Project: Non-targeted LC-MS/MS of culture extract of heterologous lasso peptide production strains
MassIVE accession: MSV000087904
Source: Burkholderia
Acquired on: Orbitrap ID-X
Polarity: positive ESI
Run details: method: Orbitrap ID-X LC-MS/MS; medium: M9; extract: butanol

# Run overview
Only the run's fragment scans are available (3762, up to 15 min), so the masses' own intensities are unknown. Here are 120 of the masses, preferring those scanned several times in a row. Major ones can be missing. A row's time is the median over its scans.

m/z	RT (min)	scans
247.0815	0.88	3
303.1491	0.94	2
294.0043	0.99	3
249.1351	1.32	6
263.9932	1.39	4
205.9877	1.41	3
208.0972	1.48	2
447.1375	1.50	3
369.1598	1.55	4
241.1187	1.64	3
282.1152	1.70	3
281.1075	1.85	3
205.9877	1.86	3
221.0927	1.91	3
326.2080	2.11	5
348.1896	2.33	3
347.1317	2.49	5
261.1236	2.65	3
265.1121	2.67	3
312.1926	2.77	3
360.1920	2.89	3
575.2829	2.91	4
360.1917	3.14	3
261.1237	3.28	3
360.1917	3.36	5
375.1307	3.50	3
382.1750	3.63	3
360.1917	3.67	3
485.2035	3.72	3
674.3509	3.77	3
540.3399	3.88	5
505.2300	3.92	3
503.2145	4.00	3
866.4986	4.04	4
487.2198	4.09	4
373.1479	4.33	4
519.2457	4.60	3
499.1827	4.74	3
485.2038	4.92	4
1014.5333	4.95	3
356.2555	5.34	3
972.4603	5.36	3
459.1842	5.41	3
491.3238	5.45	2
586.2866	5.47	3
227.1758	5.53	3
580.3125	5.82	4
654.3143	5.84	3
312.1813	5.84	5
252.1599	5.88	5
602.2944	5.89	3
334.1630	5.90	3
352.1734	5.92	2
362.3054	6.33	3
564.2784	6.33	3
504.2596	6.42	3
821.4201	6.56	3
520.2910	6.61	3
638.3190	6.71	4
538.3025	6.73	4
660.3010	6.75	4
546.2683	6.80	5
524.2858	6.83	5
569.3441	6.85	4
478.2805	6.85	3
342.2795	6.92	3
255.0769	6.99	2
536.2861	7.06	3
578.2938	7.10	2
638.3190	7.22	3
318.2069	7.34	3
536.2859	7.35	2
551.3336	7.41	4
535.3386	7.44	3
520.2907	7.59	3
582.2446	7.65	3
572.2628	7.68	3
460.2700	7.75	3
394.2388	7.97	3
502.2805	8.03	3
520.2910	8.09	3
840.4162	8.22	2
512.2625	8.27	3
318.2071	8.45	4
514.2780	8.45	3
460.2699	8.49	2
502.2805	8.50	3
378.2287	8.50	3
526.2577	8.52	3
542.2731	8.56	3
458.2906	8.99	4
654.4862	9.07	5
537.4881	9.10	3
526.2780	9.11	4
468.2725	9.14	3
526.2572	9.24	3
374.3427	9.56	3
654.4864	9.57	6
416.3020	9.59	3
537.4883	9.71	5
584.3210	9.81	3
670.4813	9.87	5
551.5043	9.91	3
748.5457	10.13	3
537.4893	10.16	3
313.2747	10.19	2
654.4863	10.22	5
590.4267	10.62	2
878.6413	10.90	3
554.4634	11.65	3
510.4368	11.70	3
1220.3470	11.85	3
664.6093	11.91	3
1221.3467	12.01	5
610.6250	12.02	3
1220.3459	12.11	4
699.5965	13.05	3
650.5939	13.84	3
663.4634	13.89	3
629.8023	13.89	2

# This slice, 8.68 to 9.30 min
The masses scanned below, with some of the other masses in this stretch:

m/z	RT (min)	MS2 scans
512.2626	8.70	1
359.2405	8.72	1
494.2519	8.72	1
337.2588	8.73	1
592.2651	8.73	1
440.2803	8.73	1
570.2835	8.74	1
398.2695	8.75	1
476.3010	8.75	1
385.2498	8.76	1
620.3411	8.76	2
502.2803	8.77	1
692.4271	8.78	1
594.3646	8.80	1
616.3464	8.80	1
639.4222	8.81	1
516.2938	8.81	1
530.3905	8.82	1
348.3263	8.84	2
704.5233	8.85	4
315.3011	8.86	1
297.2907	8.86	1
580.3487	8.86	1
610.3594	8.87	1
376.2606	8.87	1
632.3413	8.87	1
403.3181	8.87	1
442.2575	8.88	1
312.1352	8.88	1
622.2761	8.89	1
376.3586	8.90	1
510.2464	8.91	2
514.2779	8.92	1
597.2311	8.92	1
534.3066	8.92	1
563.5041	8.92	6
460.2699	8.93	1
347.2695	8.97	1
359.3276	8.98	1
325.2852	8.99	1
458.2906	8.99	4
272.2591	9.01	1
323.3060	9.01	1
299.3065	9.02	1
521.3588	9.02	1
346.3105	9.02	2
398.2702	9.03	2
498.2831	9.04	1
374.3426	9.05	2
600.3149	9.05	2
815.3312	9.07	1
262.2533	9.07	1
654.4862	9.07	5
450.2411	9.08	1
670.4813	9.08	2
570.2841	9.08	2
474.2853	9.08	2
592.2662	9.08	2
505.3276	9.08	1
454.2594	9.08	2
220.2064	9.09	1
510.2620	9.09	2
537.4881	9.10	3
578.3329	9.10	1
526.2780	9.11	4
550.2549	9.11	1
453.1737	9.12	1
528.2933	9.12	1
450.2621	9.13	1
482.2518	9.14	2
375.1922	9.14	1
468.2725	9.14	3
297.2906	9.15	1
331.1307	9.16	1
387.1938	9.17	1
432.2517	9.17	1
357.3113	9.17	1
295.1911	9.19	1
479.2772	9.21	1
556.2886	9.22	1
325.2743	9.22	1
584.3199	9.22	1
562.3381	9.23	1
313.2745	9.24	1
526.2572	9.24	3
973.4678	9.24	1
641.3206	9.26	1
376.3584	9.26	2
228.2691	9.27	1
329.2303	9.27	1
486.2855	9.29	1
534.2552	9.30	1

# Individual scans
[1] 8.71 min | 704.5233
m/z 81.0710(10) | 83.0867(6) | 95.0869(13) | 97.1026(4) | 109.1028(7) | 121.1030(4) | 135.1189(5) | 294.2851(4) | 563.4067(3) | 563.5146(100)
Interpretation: Composition C38H75NO8P+; not identified further. Class: Glycerophospholipids.
Peaks:
- 563.5146 C33H72O4P+

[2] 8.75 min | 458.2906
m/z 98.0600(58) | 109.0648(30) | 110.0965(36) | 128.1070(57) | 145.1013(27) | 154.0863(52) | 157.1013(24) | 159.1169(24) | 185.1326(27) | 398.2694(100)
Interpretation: Composition C27H40NO5+; not identified further.
Peaks:
- 98.0600 C5H8NO+
- 109.0648 C7H9O+
- 110.0965 C7H12N+
- 128.1070 C7H14NO+
- 145.1013 C11H13+
- 154.0863 C8H12NO2+
- 157.1013 C12H13+
- 159.1169 C12H15+
- 185.1326 C14H17+
- 398.2694 C25H36NO3+ (loss of C2H4O2)

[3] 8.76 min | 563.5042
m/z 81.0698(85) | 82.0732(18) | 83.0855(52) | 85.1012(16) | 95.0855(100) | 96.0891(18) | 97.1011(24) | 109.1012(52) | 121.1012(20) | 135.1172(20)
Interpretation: C36H67O4+; most likely C36H68O5 as [M+H-H2O]+. No structure assigned.
Peaks:
- 81.0698 C6H9+
- 83.0855 C6H11+
- 85.1012 C6H13+
- 95.0855 C7H11+
- 97.1011 C7H13+
- 109.1012 C8H13+
- 121.1012 C9H13+
- 135.1172 C10H15+

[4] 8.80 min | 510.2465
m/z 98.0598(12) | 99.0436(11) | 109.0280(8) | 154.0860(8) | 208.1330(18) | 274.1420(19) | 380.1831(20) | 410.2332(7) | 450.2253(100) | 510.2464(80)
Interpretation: Tentative composition C27H37NNaO7+. Another ion of the same compound would help confirm this.
Peaks:
- 98.0598 C5H8NO+
- 99.0436 C5H7O2+
- 109.0280 C6H5O2+
- 154.0860 C8H12NO2+
- 208.1330 C12H18NO2+
- 274.1420 C14H21NNaO3+
- 380.1831 C21H27NNaO4+
- 410.2332 C25H32NO4+
- 450.2253 C25H33NNaO5+ (loss of C2H4O2)
- 510.2464 C27H37NNaO7+ (precursor)

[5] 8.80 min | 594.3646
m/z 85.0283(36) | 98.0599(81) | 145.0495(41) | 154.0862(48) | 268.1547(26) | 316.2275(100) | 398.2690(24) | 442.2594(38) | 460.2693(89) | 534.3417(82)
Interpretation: Composition C32H52NO9+; not identified further.
Peaks:
- 85.0283 C4H5O2+
- 98.0599 C5H8NO+
- 145.0495 C6H9O4+
- 154.0862 C8H12NO2+
- 268.1547 C14H22NO4+
- 316.2275 C20H30NO2+
- 398.2690 C25H36NO3+
- 460.2693 C26H38NO6+
- 534.3417 C30H48NO7+ (loss of C2H4O2)

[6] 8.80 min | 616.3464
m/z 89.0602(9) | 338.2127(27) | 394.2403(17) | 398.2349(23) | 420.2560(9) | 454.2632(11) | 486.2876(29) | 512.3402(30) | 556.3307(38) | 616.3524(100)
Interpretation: Small ions: 89.0602 C4H9O2+.

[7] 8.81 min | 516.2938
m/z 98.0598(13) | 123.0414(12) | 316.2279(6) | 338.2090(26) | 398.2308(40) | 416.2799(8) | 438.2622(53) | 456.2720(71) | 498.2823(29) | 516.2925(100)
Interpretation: C27H43NNaO7+; most likely C27H43NO7 as [M+Na]+. No structure assigned.
Peaks:
- 98.0598 C5H8NO+
- 123.0414 C5H8NaO2+
- 316.2279 C20H30NO2+
- 338.2090 C20H29NNaO2+
- 398.2308 C22H33NNaO4+
- 416.2799 C25H38NO4+
- 456.2720 C25H39NNaO5+ (loss of C2H4O2)
- 498.2823 C27H41NNaO6+ (loss of H2O)
- 516.2925 C27H43NNaO7+ (precursor)

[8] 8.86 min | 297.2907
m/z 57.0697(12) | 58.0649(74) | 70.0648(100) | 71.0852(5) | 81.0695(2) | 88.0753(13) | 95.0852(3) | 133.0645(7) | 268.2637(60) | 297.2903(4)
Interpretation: Composition C18H37N2O+; not identified further.
Peaks:
- 57.0697 C4H9+
- 58.0649 C3H8N+
- 70.0648 C4H8N+
- 71.0852 C5H11+
- 88.0753 C4H10NO+
- 268.2637 C17H34NO+ (loss of CH3N)
- 297.2903 C18H37N2O+ (precursor)

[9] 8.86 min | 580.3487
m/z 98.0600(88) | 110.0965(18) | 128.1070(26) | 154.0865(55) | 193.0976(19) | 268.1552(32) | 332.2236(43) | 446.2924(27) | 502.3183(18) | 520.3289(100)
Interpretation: Composition C31H50NO9+; not identified further.
Peaks:
- 98.0600 C5H8NO+
- 110.0965 C7H12N+
- 128.1070 C7H14NO+
- 154.0865 C8H12NO2+
- 268.1552 C14H22NO4+
- 502.3183 C29H44NO6+ (loss of C2H6O3)
- 520.3289 C29H46NO7+ (loss of C2H4O2)

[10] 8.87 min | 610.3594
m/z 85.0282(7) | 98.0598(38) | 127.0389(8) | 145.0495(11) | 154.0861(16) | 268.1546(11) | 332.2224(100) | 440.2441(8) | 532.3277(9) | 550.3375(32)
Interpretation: Composition C32H52NO10+; not identified further.
Peaks:
- 85.0282 C4H5O2+
- 98.0598 C5H8NO+
- 127.0389 C6H7O3+
- 145.0495 C6H9O4+
- 154.0861 C8H12NO2+
- 268.1546 C14H22NO4+
- 332.2224 C20H30NO3+
- 532.3277 C30H46NO7+ (loss of C2H6O3)
- 550.3375 C30H48NO8+ (loss of C2H4O2)

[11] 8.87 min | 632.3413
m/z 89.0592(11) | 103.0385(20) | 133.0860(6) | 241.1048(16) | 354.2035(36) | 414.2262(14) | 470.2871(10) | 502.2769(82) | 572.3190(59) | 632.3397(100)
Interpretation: C32H51NNaO10+; most likely C32H51NO10 as [M+Na]+. No structure assigned.
Peaks:
- 89.0592 C4H9O2+
- 103.0385 C4H7O3+
- 133.0860 C6H13O3+
- 241.1048 C10H18NaO5+
- 354.2035 C20H29NNaO3+
- 470.2871 C26H41NNaO5+
- 502.2769 C26H41NNaO7+
- 572.3190 C30H47NNaO8+ (loss of C2H4O2)
- 632.3397 C32H51NNaO10+ (precursor)

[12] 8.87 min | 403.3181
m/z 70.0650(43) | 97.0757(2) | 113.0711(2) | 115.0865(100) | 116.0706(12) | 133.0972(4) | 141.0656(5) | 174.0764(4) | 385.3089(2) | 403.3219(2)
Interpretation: C21H43N2O5+; most likely C21H42N2O5 as [M+H]+. No structure assigned.
Candidates for C21H42N2O5 [M+H]+, with the chance of each:
- 13% CCCCCCCCCCCCCC(O)C(O)C(=O)NC(CCCN)C(=O)O (in silico)
- 7% NCCCC(NC(=O)CC(O)CCCCCCCCCCCCCO)C(=O)O (in silico)
- 80% other
Peaks:
- 70.0650 C4H8N+
- 115.0865 C5H11N2O+
- 116.0706 C5H10NO2+
- 141.0656 C6H9N2O2+
- 174.0764 C7H12NO4+

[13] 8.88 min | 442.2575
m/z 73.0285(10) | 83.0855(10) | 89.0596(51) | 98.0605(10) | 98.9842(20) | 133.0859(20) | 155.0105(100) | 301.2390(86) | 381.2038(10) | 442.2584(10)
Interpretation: Composition C19H41NO8P+; not identified further.
Peaks:
- 73.0285 C3H5O2+
- 83.0855 C6H11+
- 89.0596 C4H9O2+
- 98.0605 C5H8NO+
- 98.9842 H4O4P+
- 133.0859 C6H13O3+
- 155.0105 C3H8O5P+
- 381.2038 C17H34O7P+ (loss of C2H7NO)
- 442.2584 C19H41NO8P+ (precursor)

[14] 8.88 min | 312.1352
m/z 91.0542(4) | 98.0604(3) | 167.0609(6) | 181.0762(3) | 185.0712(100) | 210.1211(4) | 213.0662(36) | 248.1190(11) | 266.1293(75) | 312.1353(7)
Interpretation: C17H18N3O3+; most likely C17H17N3O3 as [M+H]+. No structure assigned.
Candidates for C17H17N3O3 [M+H]+, with the chance of each:
- 31% CC(C)C(NC(=O)c1cc2c(cn1)[nH]c1ccccc12)C(=O)O
- 9% CC(C)C(NC(=O)c1nccc2c1[nH]c1ccccc12)C(=O)O (in silico)
- 60% other
Peaks:
- 167.0609 C11H7N2+
- 185.0712 C11H9N2O+
- 213.0662 C12H9N2O2+ (loss of C5H9NO)
- 248.1190 C16H14N3+ (loss of CH2O2 + H2O)
- 266.1293 C16H16N3O+ (loss of CH2O2)
- 312.1353 C17H18N3O3+ (precursor)

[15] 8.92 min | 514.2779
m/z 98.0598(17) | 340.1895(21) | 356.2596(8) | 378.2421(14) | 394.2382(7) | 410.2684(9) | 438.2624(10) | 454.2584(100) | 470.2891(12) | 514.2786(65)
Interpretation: C27H41NNaO7+; most likely C27H41NO7 as [M+Na]+. No structure assigned.
Peaks:
- 98.0598 C5H8NO+
- 356.2596 C23H34NO2+
- 378.2421 C25H32NO2+
- 394.2382 C25H32NO3+
- 410.2684 C26H36NO3+
- 454.2584 C27H36NO5+
- 470.2891 C26H41NNaO5+ (loss of CO2)
- 514.2786 C27H41NNaO7+ (precursor)

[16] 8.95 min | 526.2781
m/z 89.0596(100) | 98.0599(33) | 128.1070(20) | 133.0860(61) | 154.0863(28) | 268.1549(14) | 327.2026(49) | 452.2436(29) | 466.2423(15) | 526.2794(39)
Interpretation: Tentative composition C28H41NNaO7+. Another ion of the same compound would help confirm this.
Peaks:
- 98.0599 C5H8NO+
- 128.1070 C7H14NO+
- 154.0863 C8H12NO2+
- 268.1549 C14H22NO4+
- 452.2436 C27H34NO5+
- 526.2794 C28H41NNaO7+ (precursor)

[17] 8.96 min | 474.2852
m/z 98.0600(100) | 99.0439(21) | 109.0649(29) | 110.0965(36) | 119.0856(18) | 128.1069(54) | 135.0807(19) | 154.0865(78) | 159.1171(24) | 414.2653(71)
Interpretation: Tentatively CC(=O)OC(C)C=CC(=O)NC1CC(C)C(CC=C(C)C=CC2OC(C)CC3(CO3)C2O)OC1C or a related isomer (C27H41NO7, [M+H-H2O]+).
Candidates, with the chance of each:
- 11% CC(=O)OC(C)C=CC(=O)NC1CC(C)C(CC=C(C)C=CC2OC(C)CC3(CO3)C2O)OC1C as [M+H-H2O]+
- 4% CC(=O)OC(C)C=CC(=O)NC1CC(C)C(CC=C(C)C=CC2CC3(CO3)CC(C)(O)O2)OC1C as [M+H-H2O]+
- 3% CC(=O)OC(C)C=CC(=O)NC1CC(C)C(CC=C(C)C=CC2CC3(C=C(C)O2)CO3)OC1C as [M+H]+ (in silico)
- 82% other
Peaks:
- 98.0600 C5H8NO+
- 99.0439 C5H7O2+
- 109.0649 C7H9O+
- 110.0965 C7H12N+
- 119.0856 C9H11+
- 128.1069 C7H14NO+
- 135.0807 C9H11O+
- 154.0865 C8H12NO2+
- 159.1171 C12H15+
- 414.2653 C25H36NO4+ (loss of C2H4O2)

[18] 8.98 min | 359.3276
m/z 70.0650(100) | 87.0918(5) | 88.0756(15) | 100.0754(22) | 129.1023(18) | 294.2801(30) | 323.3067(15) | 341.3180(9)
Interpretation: Tentative composition C20H43N2O3+.
Peaks:
- 70.0650 C4H8N+
- 87.0918 C4H11N2+
- 88.0756 C4H10NO+
- 100.0754 C5H10NO+
- 129.1023 C6H13N2O+
- 294.2801 C19H36NO+
- 323.3067 C20H39N2O+ (loss of 2 H2O)

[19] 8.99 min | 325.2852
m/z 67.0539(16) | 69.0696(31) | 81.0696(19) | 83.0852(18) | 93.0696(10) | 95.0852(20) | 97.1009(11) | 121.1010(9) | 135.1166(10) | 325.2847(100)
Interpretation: Composition C19H37N2O2+; not identified further.
Peaks:
- 67.0539 C5H7+
- 69.0696 C5H9+
- 81.0696 C6H9+
- 83.0852 C6H11+
- 93.0696 C7H9+
- 95.0852 C7H11+
- 97.1009 C7H13+
- 121.1010 C9H13+
- 135.1166 C10H15+
- 325.2847 C19H37N2O2+ (precursor)

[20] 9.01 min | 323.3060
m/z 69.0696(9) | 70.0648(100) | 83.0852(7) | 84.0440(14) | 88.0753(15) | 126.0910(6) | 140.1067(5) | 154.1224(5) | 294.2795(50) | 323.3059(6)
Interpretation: Tentative composition C20H39N2O+. Another ion of the same compound would help confirm this.
Peaks:
- 69.0696 C5H9+
- 70.0648 C4H8N+
- 83.0852 C6H11+
- 84.0440 C4H6NO+
- 88.0753 C4H10NO+
- 126.0910 C7H12NO+
- 140.1067 C8H14NO+
- 154.1224 C9H16NO+
- 294.2795 C19H36NO+ (loss of CH3N)
- 323.3059 C20H39N2O+ (precursor)

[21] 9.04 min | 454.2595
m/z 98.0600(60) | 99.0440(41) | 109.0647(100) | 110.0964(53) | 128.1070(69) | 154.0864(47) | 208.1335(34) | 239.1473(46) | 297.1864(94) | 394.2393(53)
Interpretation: Tentatively C=C1CC2(CO2)C(O)C(C=CC(C)=CCC2OC(C)C(NC(=O)C=CC(C)OC(C)=O)CC2C)O1 or a related isomer (C27H39NO7, [M+H-2H2O]+).
Candidates for C27H39NO7 [M+H-2H2O]+, with the chance of each:
- 32% C=C1CC2(CO2)C(O)C(C=CC(C)=CCC2OC(C)C(NC(=O)C=CC(C)OC(C)=O)CC2C)O1
- 68% other
Peaks:
- 98.0600 C5H8NO+
- 99.0440 C5H7O2+
- 109.0647 C7H9O+
- 110.0964 C7H12N+
- 128.1070 C7H14NO+
- 154.0864 C8H12NO2+
- 208.1335 C12H18NO2+

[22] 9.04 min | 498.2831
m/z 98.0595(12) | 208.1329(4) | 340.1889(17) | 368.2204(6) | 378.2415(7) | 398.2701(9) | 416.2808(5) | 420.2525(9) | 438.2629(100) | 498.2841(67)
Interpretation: C27H41NNaO6+; most likely C27H41NO6 as [M+Na]+. No structure assigned.
Candidates for C27H41NO6 [M+Na]+, with the chance of each:
- 4% CC(=O)OC(C)C=CC(=O)NC1CC(C)C(CC=C(C)C=CC2CC3(CCO2)OC3C)OC1C
- 4% CC(=O)CC1CC2(CO2)CC(C=CC(C)=CCC2OC(C)C(NC(=O)C=CC(C)O)CC2C)O1
- 4% CC(=O)OC(C)C=CC(=O)NC1CCC(CC=C(C)C=CC2OC(C)(C)CC3(CO3)C2O)CC1
- 88% other
Peaks:
- 98.0595 C5H8NO+
- 208.1329 C12H18NO2+
- 340.1889 C19H27NNaO3+
- 368.2204 C21H31NNaO3+
- 398.2701 C25H36NO3+
- 416.2808 C25H38NO4+ (loss of C2H3NaO2)
- 498.2841 C27H41NNaO6+ (precursor)

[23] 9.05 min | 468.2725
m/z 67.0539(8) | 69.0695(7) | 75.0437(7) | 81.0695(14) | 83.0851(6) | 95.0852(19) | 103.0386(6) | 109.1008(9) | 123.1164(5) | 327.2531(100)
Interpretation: Composition C21H43NO8P+; not identified further.
Peaks:
- 67.0539 C5H7+
- 69.0695 C5H9+
- 75.0437 C3H7O2+
- 81.0695 C6H9+
- 83.0851 C6H11+
- 95.0852 C7H11+
- 103.0386 C4H7O3+
- 109.1008 C8H13+
- 123.1164 C9H15+
- 327.2531 C19H35O4+

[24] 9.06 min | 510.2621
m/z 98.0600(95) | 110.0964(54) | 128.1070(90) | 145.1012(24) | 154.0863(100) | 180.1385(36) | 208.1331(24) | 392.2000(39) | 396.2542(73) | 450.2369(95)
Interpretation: C27H41ClNO6+; most likely C27H40ClNO6 as [M+H]+. No structure assigned.
Peaks:
- 98.0600 C5H8NO+
- 110.0964 C7H12N+
- 128.1070 C7H14NO+
- 145.1012 C11H13+
- 154.0863 C8H12NO2+
- 180.1385 C11H18NO+
- 208.1331 C12H18NO2+
- 392.2000 C22H31ClNO3+
- 396.2542 C25H34NO3+

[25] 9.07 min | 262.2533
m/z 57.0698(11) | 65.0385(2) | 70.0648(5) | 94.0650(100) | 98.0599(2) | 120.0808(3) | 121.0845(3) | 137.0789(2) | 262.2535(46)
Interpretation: Composition C18H32N+; not identified further.
Peaks:
- 57.0698 C4H9+
- 70.0648 C4H8N+
- 94.0650 C6H8N+
- 262.2535 C18H32N+ (precursor)

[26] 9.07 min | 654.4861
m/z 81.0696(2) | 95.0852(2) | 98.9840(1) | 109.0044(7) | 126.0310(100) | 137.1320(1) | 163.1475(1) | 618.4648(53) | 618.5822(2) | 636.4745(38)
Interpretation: C37H69NO6P+; most likely C37H68NO6P as [M+H]+. No structure assigned.
Candidates for C37H68NO6P [M+H]+, with the chance of each:
- 14% CC(CCC(O)C(O)C(O)COP(=O)(O)CCN)C1CCC2(C)C1CCC1(C)C2CCC2C3(C)CCCC(C)(C)C3CCC21C (in silico)
- 86% other
Peaks:
- 109.0044 C2H6O3P+
- 126.0310 C2H9NO3P+
- 618.4648 C37H65NO4P+ (loss of 2 H2O)
- 636.4745 C37H67NO5P+ (loss of H2O)

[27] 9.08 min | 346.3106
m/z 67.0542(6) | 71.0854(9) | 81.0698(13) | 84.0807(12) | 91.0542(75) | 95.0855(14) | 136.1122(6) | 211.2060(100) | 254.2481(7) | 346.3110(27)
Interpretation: C23H40NO+; most likely C23H40NO as [M]+. No structure assigned.
Candidates for C23H40NO [M]+, with the chance of each:
- 19% CCCCCCCCCC(=O)CCCC[N+](C)(C)Cc1ccccc1 (in silico)
- 81% other
Peaks:
- 67.0542 C5H7+
- 71.0854 C5H11+
- 81.0698 C6H9+
- 84.0807 C5H10N+
- 91.0542 C7H7+
- 95.0855 C7H11+
- 136.1122 C9H14N+
- 211.2060 C14H27O+
- 254.2481 C16H32NO+ (loss of C7H8)
- 346.3110 C23H40NO+ (precursor)

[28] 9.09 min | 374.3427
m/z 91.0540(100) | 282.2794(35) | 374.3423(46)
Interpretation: C25H44NO+; most likely C25H44NO as [M]+. No structure assigned.
Candidates for C25H44NO [M]+, with the chance of each:
- 49% benzyl-hexadecanoyl-dimethylazanium, CCCCCCCCCCCCCCCC(=O)[N+](C)(C)Cc1ccccc1
- 4% CC(=O)CCCCCCCCCCCCCC[N+](C)(C)Cc1ccccc1 (in silico)
- 47% other
Peaks:
- 91.0540 C7H7+
- 282.2794 C18H36NO+ (loss of C7H8)
- 374.3423 C25H44NO+ (precursor)

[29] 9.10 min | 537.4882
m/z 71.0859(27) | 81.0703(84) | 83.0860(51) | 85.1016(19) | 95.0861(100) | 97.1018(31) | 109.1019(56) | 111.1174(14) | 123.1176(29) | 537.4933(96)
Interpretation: Small ions: 111.1174 C8H15+, 95.0861 C7H11+, 85.1016 C6H13+, 83.0860 C6H11+, 81.0703 C6H9+, 71.0859 C5H11+.

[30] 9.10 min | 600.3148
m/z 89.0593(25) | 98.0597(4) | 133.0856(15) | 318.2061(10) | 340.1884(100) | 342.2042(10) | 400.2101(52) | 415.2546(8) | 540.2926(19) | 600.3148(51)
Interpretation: Tentatively CC(=O)OC(C)C=CC(=O)NC1CC(C)C(CC=C(C)C=CC2OC(CC(=O)CCCO)CC3(CO3)C2O)OC1C or a related isomer (C31H47NO9, [M+Na]+).
Candidates for C31H47NO9 [M+Na]+, with the chance of each:
- 40% CC(=O)OC(C)C=CC(=O)NC1CC(C)C(CC=C(C)C=CC2OC(CC(=O)CCCO)CC3(CO3)C2O)OC1C
- 60% other
Peaks:
- 318.2061 C19H28NO3+
- 340.1884 C19H27NNaO3+
- 342.2042 C19H29NNaO3+
- 400.2101 C21H31NNaO5+
- 540.2926 C29H43NNaO7+ (loss of C2H4O2)
- 600.3148 C31H47NNaO9+ (precursor)

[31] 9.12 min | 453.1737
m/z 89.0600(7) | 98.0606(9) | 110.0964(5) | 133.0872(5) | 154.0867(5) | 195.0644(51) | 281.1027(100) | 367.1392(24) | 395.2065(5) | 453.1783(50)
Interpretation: C20H30NaO10+; most likely C20H30O10 as [M+Na]+. No structure assigned. Class: Carboxylic acids and derivatives.
Candidates for C20H30O10 [M+Na]+, with the chance of each:
- 42% CC1CC(=O)OC(C)CC(=O)OC(C)CC(=O)OC(C)CC(=O)OC(C)CC(=O)O1
- 4% CCC1OC(=O)C(CC)OC(=O)C(CC)OC(=O)C(CC)OC(=O)C(CC)OC1=O
- 54% other
Peaks:
- 89.0600 C4H9O2+
- 195.0644 C10H11O4+
- 281.1027 C14H17O6+
- 367.1392 C18H23O8+
- 453.1783 C20H30NaO10+ (precursor)

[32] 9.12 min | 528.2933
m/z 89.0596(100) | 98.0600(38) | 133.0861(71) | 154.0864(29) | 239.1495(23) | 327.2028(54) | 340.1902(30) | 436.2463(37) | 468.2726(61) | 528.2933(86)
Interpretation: Tentative composition C28H43NNaO7+.
Candidates for C28H43NO7 [M+Na]+, with the chance of each:
- 38% CC(=O)OC(C)C=CC(=O)NC1CC(C)C(CC=C(C)C=CC2OC(C)(C)CC3(CO3)C2O)OC1C
- 3% CCC1CC2(CO2)C(O)C(C=CC(C)=CCC2OC(C)C(NC(=O)C=CC(C)OC(C)=O)CC2C)O1
- 3% C=C1CC(C)(OC)OC(C=CC(C)=CCC2OC(C)C(NC(=O)C=CC(C)OC(C)=O)CC2C)C1O
- 56% other
Peaks:
- 98.0600 C5H8NO+
- 154.0864 C8H12NO2+
- 239.1495 C10H23O6+
- 340.1902 C21H26NO3+
- 436.2463 C25H35NNaO4+ (loss of C3H8O3)
- 468.2726 C26H39NNaO5+ (loss of C2H4O2)
- 528.2933 C28H43NNaO7+ (precursor)

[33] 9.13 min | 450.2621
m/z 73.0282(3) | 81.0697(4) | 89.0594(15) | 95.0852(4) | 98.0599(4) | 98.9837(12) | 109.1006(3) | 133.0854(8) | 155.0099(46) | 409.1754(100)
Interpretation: Composition C21H41NO7P+; not identified further. Another ion of the same compound would help confirm this. Some main peaks are unassigned, so the spectrum may be mixed.

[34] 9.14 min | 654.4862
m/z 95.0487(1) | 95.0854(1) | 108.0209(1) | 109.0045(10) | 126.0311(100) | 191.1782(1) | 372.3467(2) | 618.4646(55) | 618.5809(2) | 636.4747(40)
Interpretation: C37H69NO6P+; most likely C37H68NO6P as [M+H]+. No structure assigned. Class: Prenol lipids.
Candidates for C37H68NO6P [M+H]+, with the chance of each:
- 14% CC(CCC(O)C(O)C(O)COP(=O)(O)CCN)C1CCC2(C)C1CCC1(C)C2CCC2C3(C)CCCC(C)(C)C3CCC21C (in silico)
- 86% other
Peaks:
- 109.0045 C2H6O3P+
- 126.0311 C2H9NO3P+
- 618.4646 C37H65NO4P+ (loss of 2 H2O)
- 636.4747 C37H67NO5P+ (loss of H2O)

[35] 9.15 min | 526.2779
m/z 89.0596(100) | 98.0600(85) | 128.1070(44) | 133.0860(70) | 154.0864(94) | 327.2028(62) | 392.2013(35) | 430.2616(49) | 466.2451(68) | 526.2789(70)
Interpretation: Tentative composition C28H41NNaO7+. A better scan would help confirm this.
Candidates for C28H41NO7 [M+Na]+, with the chance of each:
- 14% CC(=O)OC(C)C=CC(=O)NC1CC(C)C(CC=C(C)C=CC2CC3(CO3)CC(CC=O)O2)OC1C
- 14% Spliceostatin B, C=C1CC(C=CC(C)=CCC2OC(C)C(NC(=O)C=CC(C)OC(C)=O)CC2C)OC(CC(=O)O)C1
- 13% CC(=O)OC(C)C=CC(=O)NC1CC(C)C(CC=C(C)C=CC2OC3(CC3)CC3(CO3)C2O)OC1C
- 59% other
Peaks:
- 98.0600 C5H8NO+
- 128.1070 C7H14NO+
- 154.0864 C8H12NO2+
- 526.2789 C28H41NNaO7+ (precursor)

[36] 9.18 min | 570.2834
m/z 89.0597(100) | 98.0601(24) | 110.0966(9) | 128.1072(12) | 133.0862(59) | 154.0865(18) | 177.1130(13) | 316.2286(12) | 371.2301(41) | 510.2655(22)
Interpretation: Tentative composition C27H44N3O8S+. This spectrum alone may not be enough to confirm it.
Peaks:
- 98.0601 C5H8NO+
- 110.0966 C7H12N+
- 128.1072 C7H14NO+
- 154.0865 C8H12NO2+
- 371.2301 C19H33NO6+•

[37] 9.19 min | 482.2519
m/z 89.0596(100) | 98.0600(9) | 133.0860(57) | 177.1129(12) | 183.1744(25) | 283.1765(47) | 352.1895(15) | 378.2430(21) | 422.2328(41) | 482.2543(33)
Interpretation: C26H37NNaO6+; most likely C26H37NO6 as [M+Na]+. No structure assigned. A better scan would help confirm this.
Candidates for C26H37NO6 [M+Na]+, with the chance of each:
- 46% Spliceostatin E, CC(=O)OC(C)C=CC(=O)NC1CC(C)C(CC=C(C)C=CC2CC(C)=CC(=O)O2)OC1C
- 54% other
Peaks:
- 98.0600 C5H8NO+
- 183.1744 C12H23O+
- 378.2430 C25H32NO2+
- 422.2328 C26H32NO4+
- 482.2543 C26H37NNaO6+ (precursor)

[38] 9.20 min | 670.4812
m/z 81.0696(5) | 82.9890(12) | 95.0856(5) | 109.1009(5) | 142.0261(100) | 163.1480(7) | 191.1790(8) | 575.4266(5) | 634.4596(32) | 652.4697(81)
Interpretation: Mass differences fit H2O to 652.4697, 2 H2O to 634.4596. Candidate ion formulas, none certain: C37H69NO7P+, score 0.80; C39H64N3O6+, score 0.14. If right, neutral C37H68NO7P, [M+H]+. If C37H69NO7P+: fragment formulas: 652.4697 C37H67NO6P+, 634.4596 C37H65NO5P+, 191.1790 C14H23+, 163.1480 C12H19+, 142.0261 C2H9NO4P+, 109.1009 C8H13+, 95.0856 C7H11+, 82.9890 H4O3P+, 81.0696 C6H9+.

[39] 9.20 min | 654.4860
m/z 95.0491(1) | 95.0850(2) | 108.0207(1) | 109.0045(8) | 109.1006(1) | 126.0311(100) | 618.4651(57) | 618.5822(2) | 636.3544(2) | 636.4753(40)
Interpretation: C37H69NO6P+; most likely C37H68NO6P as [M+H]+. No structure assigned. Class: Prenol lipids.
Candidates for C37H68NO6P [M+H]+, with the chance of each:
- 14% CC(CCC(O)C(O)C(O)COP(=O)(O)CCN)C1CCC2(C)C1CCC1(C)C2CCC2C3(C)CCCC(C)(C)C3CCC21C (in silico)
- 86% other
Peaks:
- 109.0045 C2H6O3P+
- 126.0311 C2H9NO3P+
- 618.4651 C37H65NO4P+ (loss of 2 H2O)
- 636.4753 C37H67NO5P+ (loss of H2O)

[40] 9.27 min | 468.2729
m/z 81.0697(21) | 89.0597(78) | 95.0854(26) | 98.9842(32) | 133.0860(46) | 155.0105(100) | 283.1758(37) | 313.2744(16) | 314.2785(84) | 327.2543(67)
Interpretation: C21H43NO8P+; most likely C21H42NO8P as [M+H]+. No structure assigned.
Peaks:
- 81.0697 C6H9+
- 89.0597 C4H9O2+
- 95.0854 C7H11+
- 98.9842 H4O4P+
- 133.0860 C6H13O3+
- 155.0105 C3H8O5P+
- 313.2744 C19H37O3+

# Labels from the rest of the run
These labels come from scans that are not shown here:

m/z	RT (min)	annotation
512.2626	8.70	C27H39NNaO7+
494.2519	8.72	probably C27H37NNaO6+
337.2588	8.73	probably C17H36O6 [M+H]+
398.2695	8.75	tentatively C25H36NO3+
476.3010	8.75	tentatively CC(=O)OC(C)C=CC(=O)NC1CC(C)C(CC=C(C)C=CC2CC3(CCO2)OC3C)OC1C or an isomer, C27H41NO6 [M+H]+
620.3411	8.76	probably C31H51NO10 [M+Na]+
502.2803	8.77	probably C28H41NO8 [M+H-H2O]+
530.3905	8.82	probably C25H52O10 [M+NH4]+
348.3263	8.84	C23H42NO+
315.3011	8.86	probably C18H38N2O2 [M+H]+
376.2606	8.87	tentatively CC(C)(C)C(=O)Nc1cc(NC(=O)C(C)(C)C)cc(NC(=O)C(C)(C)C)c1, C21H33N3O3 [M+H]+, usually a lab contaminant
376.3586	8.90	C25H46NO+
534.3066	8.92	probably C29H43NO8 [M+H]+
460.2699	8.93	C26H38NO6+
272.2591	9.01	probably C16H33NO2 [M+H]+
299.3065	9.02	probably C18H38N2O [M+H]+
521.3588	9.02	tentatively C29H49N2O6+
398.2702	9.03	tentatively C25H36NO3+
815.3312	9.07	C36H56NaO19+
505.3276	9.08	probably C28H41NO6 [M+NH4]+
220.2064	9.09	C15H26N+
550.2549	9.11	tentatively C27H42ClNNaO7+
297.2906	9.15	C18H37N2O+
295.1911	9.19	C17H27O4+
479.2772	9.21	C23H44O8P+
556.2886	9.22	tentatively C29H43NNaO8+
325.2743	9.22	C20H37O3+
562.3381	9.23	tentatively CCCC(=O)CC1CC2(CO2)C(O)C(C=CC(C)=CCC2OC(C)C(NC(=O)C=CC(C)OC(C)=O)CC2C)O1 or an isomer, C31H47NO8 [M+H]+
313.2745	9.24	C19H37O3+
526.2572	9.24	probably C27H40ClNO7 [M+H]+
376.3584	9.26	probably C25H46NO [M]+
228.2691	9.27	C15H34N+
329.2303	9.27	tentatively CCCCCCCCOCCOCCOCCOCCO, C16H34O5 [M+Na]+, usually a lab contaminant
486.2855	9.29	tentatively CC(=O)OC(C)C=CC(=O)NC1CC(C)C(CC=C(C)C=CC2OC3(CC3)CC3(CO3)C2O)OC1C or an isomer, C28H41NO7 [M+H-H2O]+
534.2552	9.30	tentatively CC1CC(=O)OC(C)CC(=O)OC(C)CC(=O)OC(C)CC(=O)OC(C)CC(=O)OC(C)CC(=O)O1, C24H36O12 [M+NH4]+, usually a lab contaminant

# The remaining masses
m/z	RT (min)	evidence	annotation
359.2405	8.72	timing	probably [M+Na]+ of the molecule that gives 337.2588 (C17H36O6)
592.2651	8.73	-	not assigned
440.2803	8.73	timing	probably [M+H-2H2O]+ of the molecule that gives 476.3010 (C27H41NO6)
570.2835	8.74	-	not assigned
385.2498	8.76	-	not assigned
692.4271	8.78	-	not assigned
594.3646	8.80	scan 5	C32H52NO9+
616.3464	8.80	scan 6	not assigned
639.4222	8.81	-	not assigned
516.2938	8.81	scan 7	probably C27H43NO7 [M+Na]+
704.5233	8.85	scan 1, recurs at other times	C38H75NO8P+ (perhaps background, or a peak's tail)
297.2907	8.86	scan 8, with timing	probably [M+H-H2O]+ of the molecule that gives 315.3011 (C18H38N2O2)
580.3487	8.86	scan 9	C31H50NO9+
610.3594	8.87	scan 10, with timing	probably [M+H]+ of the molecule that gives 632.3413 (C32H51NO10)
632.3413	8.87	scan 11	probably C32H51NO10 [M+Na]+
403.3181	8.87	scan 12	probably C21H42N2O5 [M+H]+
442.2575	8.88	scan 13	C19H41NO8P+
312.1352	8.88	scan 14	probably C17H17N3O3 [M+H]+
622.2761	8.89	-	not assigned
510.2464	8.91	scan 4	tentatively C27H37NNaO7+
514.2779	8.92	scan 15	probably C27H41NO7 [M+Na]+
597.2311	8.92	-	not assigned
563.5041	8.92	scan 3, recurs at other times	probably C36H68O5 [M+H-H2O]+ (perhaps background, or a peak's tail)
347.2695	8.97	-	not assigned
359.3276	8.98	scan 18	tentatively C20H43N2O3+
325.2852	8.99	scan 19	C19H37N2O2+
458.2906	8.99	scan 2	C27H40NO5+
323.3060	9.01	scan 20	tentatively C20H39N2O+
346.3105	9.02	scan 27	probably C23H40NO [M]+
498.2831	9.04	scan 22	probably C27H41NO6 [M+Na]+
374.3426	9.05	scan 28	probably C25H44NO [M]+
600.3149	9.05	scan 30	tentatively CC(=O)OC(C)C=CC(=O)NC1CC(C)C(CC=C(C)C=CC2OC(CC(=O)CCCO)CC3(CO3)C2O)OC1C or an isomer, C31H47NO9 [M+Na]+
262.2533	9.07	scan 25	C18H32N+
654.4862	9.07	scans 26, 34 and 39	probably C37H68NO6P [M+H]+
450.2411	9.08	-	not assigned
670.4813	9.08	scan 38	not assigned
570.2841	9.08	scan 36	tentatively C27H44N3O8S+
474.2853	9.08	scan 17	tentatively CC(=O)OC(C)C=CC(=O)NC1CC(C)C(CC=C(C)C=CC2OC(C)CC3(CO3)C2O)OC1C or an isomer, C27H41NO7 [M+H-H2O]+
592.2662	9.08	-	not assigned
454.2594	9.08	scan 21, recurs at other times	tentatively C=C1CC2(CO2)C(O)C(C=CC(C)=CCC2OC(C)C(NC(=O)C=CC(C)OC(C)=O)CC2C)O1 or an isomer, C27H39NO7 [M+H-2H2O]+ (perhaps background, or a peak's tail)
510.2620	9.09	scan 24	probably C27H40ClNO6 [M+H]+
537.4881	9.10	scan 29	not assigned
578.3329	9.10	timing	probably [M+H]+ of the molecule that gives 600.3149 (C31H47NO9)
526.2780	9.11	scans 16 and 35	tentatively C28H41NNaO7+
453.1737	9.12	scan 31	probably C20H30O10 [M+Na]+
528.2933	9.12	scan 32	tentatively C28H43NNaO7+
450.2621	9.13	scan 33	probably C21H41NO7P+ (the spectrum may be mixed)
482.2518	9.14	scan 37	probably C26H37NO6 [M+Na]+
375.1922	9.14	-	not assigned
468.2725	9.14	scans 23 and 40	probably C21H42NO8P [M+H]+
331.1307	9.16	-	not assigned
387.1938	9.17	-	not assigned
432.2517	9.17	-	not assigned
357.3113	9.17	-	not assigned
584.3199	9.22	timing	probably [M+Na]+ of the molecule that gives 562.3381 (C31H47NO8)
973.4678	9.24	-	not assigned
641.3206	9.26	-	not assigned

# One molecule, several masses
- At 8.73 min, 2 masses probably come from one molecule, C17H36O6: 337.2588 [M+H]+ and 359.2405 [M+Na]+.
- At 8.75 min, 2 masses probably come from one molecule, tentatively CC(=O)OC(C)C=CC(=O)NC1CC(C)C(CC=C(C)C=CC2CC3(CCO2)OC3C)OC1C or an isomer (C27H41NO6): 476.3010 [M+H]+ and 440.2803 [M+H-2H2O]+.
- At 8.86 min, 2 masses probably come from one molecule, C18H38N2O2: 315.3011 [M+H]+ and 297.2907 [M+H-H2O]+.
- At 8.87 min, 2 masses probably come from one molecule, C32H51NO10: 632.3413 [M+Na]+ and 610.3594 [M+H]+.
- At 9.05 min, 2 masses probably come from one molecule, tentatively CC(=O)OC(C)C=CC(=O)NC1CC(C)C(CC=C(C)C=CC2OC(CC(=O)CCCO)CC3(CO3)C2O)OC1C or an isomer (C31H47NO9): 600.3149 [M+Na]+ and 578.3329 [M+H]+.
- At 9.23 min, 2 masses probably come from one molecule, tentatively CCCC(=O)CC1CC2(CO2)C(O)C(C=CC(C)=CCC2OC(C)C(NC(=O)C=CC(C)OC(C)=O)CC2C)O1 or an isomer (C31H47NO8): 562.3381 [M+H]+ and 584.3199 [M+Na]+.